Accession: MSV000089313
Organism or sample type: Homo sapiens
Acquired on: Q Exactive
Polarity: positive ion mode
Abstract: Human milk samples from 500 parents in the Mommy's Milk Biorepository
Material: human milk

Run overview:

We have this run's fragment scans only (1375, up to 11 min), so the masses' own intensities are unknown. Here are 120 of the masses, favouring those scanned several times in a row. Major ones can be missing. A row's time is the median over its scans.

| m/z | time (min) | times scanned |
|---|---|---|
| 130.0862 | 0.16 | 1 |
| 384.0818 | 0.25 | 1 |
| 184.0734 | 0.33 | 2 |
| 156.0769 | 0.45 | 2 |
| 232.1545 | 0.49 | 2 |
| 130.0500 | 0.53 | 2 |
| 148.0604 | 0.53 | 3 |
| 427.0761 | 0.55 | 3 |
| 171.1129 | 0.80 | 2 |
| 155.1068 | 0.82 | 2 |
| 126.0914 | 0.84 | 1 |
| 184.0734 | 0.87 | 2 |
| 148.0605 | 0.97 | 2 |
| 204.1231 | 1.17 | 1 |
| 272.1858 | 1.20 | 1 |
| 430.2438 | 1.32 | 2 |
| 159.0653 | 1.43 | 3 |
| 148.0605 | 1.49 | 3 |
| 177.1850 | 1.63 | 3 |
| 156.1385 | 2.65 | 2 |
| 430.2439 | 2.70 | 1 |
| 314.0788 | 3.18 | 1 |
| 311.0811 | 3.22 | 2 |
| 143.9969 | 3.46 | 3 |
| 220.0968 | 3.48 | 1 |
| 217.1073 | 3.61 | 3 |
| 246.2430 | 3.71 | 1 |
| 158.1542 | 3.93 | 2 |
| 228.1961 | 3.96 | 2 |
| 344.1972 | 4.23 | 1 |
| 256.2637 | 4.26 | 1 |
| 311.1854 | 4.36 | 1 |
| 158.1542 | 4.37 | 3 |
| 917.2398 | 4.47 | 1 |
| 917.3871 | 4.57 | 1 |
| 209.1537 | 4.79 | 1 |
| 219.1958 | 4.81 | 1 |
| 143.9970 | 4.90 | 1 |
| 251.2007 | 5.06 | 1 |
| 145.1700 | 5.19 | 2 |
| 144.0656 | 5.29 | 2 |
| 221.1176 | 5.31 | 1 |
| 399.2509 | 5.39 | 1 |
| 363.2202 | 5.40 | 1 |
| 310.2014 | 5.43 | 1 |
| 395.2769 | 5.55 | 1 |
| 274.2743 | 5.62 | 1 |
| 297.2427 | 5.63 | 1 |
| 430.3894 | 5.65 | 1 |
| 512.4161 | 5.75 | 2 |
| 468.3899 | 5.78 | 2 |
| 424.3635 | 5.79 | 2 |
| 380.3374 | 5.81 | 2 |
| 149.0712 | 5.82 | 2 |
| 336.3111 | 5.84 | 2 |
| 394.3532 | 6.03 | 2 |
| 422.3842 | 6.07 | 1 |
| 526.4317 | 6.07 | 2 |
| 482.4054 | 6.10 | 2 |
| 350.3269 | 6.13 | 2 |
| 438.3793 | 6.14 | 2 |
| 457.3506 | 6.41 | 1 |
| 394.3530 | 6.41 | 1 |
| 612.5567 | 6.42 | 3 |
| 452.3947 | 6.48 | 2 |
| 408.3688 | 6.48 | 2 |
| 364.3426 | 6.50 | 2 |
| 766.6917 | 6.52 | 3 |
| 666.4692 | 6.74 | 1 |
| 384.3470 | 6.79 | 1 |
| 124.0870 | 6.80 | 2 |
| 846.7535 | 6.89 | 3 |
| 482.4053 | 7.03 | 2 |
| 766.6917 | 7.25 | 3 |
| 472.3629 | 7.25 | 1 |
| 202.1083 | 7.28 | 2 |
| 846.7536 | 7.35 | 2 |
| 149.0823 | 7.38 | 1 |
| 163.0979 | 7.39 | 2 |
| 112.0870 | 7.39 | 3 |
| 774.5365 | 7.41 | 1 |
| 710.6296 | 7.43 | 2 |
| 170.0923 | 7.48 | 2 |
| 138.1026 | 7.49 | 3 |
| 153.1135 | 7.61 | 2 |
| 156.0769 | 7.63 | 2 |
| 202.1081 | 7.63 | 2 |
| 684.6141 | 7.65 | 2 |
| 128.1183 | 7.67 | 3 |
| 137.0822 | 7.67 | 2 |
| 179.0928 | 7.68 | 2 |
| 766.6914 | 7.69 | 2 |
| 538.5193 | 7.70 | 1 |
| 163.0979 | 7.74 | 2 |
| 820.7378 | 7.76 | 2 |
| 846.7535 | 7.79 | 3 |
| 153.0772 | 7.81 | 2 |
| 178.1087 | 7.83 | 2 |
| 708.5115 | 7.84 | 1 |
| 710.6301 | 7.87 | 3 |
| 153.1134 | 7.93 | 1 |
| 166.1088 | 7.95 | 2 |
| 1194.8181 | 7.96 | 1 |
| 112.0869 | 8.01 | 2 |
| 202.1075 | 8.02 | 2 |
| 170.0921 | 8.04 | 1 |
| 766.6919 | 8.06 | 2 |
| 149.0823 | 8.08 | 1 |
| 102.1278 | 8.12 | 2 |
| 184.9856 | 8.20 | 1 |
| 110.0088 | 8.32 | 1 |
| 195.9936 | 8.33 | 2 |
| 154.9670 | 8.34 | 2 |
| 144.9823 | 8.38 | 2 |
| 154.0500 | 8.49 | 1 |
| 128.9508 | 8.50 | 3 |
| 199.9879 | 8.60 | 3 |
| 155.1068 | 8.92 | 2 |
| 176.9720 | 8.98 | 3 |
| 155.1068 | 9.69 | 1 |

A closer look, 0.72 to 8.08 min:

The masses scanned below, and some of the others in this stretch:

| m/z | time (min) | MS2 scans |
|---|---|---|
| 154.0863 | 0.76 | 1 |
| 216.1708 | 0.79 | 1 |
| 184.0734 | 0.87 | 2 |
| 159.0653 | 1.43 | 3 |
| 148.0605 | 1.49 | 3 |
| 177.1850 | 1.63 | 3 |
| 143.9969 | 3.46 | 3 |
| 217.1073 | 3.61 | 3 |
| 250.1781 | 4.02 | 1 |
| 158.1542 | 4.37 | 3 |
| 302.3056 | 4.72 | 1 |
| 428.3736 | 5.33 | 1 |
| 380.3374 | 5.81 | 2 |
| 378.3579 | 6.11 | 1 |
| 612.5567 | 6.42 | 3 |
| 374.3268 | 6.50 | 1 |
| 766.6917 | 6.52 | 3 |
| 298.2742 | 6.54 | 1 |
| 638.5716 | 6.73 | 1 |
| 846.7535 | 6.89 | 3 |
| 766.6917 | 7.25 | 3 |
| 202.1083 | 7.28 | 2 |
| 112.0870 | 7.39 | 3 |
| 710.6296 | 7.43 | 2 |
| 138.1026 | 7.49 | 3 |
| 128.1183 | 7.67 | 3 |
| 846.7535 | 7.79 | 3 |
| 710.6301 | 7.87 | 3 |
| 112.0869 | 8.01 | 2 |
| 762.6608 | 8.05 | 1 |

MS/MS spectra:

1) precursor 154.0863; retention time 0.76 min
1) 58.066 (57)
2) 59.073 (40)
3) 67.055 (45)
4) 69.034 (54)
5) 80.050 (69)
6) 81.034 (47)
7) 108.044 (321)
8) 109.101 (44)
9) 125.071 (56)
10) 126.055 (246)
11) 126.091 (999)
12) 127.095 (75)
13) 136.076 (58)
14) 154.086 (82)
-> Ion formula C8H12NO2+; adduct and structure open.
Peaks: 154.086 precursor | 136.076 C8H10NO+ | 126.091 C7H12NO+ | 126.055 C6H8NO2+ | 108.044 C6H6NO+ | 81.034 C5H5O+ | 80.050 C5H6N+ | 69.034 C4H5O+ | 67.055 C5H7+ | 58.066 C3H8N+

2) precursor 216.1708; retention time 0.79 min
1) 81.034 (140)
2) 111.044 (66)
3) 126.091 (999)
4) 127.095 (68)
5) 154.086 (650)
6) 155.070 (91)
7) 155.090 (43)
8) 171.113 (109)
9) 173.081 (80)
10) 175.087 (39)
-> Ion formula C10H22N3O2+; adduct and structure open.
Peaks: 171.113 C8H15N2O2+ | 126.091 C7H12NO+ | 111.044 C6H7O2+ | 81.034 C5H5O+

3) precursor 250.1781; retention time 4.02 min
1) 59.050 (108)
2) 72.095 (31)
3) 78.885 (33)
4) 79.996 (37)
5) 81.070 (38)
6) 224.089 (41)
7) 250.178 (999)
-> Ion formula C13H25NNaO2+; adduct and structure open. Another ion of the same compound would help confirm this.
Peaks: 250.178 precursor | 81.070 C6H9+ | 59.050 C3H7O+

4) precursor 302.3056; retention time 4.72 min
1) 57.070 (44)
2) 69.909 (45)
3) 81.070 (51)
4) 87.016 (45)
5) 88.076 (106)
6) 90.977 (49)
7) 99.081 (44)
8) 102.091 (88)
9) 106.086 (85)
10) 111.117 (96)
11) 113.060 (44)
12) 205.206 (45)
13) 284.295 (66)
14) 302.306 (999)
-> Ion formula C18H40NO2+; adduct and structure open.
Peaks: 302.306 precursor | 284.295 C18H38NO+ | 111.117 C8H15+ | 106.086 C4H12NO2+ | 102.091 C5H12NO+ | 99.081 C6H11O+ | 88.076 C4H10NO+ | 81.070 C6H9+ | 57.070 C4H9+

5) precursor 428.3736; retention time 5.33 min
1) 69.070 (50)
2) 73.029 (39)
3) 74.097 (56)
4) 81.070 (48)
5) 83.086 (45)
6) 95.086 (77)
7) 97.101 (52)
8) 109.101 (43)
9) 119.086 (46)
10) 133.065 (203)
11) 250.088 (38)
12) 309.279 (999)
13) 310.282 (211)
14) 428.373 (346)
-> Ion formula C25H50NO4+; adduct and structure open.
Peaks: 428.373 precursor | 309.279 C20H37O2+ | 133.065 C9H9O+ | 119.086 C9H11+ | 109.101 C8H13+ | 97.101 C7H13+ | 95.086 C7H11+ | 83.086 C6H11+ | 81.070 C6H9+ | 74.097 C4H12N+ | 69.070 C5H9+

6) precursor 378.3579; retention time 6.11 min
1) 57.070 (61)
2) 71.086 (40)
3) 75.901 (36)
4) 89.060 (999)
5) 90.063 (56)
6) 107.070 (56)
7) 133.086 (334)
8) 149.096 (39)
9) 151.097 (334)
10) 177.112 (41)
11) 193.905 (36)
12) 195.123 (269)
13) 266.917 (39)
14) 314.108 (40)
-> Likely formula C21H44O4 ([M+NH4]+, ion C21H48NO4+). Likely class: Organooxygen compounds.
Possible structures for C21H44O4 [M+NH4]+ (probability): 48% 2-[2-(2-pentadecoxyethoxy)ethoxy]ethanol, CCCCCCCCCCCCCCCOCCOCCOCCO | 52% something else
Peaks: 151.097 C6H15O4+ | 107.070 C4H11O3+ | 71.086 C5H11+ | 57.070 C4H9+

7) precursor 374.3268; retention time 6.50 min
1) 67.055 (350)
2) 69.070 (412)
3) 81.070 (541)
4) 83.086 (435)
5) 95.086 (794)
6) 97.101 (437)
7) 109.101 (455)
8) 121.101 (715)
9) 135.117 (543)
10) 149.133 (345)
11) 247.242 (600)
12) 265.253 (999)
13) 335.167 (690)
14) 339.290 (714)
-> Ion formula C21H44NO4+; adduct and structure open. Likely class: Glycerolipids.
Peaks: 339.290 C21H39O3+ | 265.253 C18H33O+ | 247.242 C18H31+ | 149.133 C11H17+ | 135.117 C10H15+ | 121.101 C9H13+ | 109.101 C8H13+ | 97.101 C7H13+ | 95.086 C7H11+ | 83.086 C6H11+ | 81.070 C6H9+ | 69.070 C5H9+ | 67.055 C5H7+

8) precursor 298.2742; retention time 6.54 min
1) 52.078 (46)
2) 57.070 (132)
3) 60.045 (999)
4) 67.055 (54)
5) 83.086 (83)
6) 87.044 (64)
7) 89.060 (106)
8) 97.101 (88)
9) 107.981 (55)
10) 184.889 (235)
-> Ion formula C18H36NO2+; adduct and structure open.
Possible structures for C18H35NO2 [M+H]+ (probability): 14% N-(2-oxoethyl)hexadecanamide, CCCCCCCCCCCCCCCC(=O)NCC=O | 86% something else
Peaks: 97.101 C7H13+ | 87.044 C4H7O2+ | 83.086 C6H11+ | 67.055 C5H7+ | 60.045 C2H6NO+ | 57.070 C4H9+

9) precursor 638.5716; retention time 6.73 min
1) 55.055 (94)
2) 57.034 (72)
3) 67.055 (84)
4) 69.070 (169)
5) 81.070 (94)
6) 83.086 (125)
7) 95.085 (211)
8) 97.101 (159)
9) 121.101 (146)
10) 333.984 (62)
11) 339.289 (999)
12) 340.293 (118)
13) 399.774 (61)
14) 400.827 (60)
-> Likely formula C39H72O5 ([M+NH4]+, ion C39H76NO5+). Likely class: Glycerolipids.
Peaks: 339.289 C21H39O3+ | 121.101 C9H13+ | 97.101 C7H13+ | 95.085 C7H11+ | 83.086 C6H11+ | 81.070 C6H9+ | 69.070 C5H9+ | 67.055 C5H7+ | 57.034 C3H5O+ | 55.055 C4H7+

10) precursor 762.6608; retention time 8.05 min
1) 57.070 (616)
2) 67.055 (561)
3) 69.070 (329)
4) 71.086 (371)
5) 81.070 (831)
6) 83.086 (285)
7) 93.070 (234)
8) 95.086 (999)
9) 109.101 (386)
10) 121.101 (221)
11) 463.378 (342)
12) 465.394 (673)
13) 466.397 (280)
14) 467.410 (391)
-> Likely formula C47H84O6 ([M+NH4]+, ion C47H88NO6+). Likely class: Glycerolipids.
Peaks: 467.410 C29H55O4+ | 465.394 C29H53O4+ | 463.378 C29H51O4+ | 121.101 C9H13+ | 109.101 C8H13+ | 95.086 C7H11+ | 93.070 C7H9+ | 83.086 C6H11+ | 81.070 C6H9+ | 71.086 C5H11+ | 69.070 C5H9+ | 67.055 C5H7+ | 57.070 C4H9+

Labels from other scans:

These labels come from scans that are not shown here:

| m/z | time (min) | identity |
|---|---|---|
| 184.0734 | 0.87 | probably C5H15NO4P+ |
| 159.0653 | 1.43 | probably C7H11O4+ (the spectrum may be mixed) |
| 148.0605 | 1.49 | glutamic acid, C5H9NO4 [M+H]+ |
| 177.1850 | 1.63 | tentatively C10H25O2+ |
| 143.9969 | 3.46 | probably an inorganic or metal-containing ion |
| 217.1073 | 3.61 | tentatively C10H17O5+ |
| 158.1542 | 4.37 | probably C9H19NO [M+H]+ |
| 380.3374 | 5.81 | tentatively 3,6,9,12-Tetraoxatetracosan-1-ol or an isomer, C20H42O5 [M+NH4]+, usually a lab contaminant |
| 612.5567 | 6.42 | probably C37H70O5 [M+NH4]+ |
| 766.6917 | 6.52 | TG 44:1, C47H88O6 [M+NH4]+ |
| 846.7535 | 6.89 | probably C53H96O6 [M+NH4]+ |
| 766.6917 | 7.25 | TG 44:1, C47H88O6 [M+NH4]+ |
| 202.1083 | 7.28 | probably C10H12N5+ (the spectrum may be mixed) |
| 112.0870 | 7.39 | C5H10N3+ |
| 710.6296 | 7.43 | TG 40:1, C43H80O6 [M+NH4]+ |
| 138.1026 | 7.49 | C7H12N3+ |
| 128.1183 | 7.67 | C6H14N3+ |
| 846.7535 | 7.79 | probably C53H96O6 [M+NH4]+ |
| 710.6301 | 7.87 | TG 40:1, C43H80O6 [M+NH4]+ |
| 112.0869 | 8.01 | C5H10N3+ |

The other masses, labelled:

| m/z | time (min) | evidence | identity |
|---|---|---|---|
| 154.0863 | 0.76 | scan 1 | C8H12NO2+ |
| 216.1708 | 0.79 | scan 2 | C10H22N3O2+ |
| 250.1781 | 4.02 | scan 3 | probably C13H25NNaO2+ |
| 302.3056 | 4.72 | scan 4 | C18H40NO2+ |
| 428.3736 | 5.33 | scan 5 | C25H50NO4+ |
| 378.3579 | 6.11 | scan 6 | probably C21H44O4 [M+NH4]+ |
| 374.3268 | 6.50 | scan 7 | C21H44NO4+ |
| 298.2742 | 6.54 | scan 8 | C18H36NO2+ |
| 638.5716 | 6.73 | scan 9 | probably C39H72O5 [M+NH4]+ |
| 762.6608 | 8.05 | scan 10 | probably C47H84O6 [M+NH4]+ |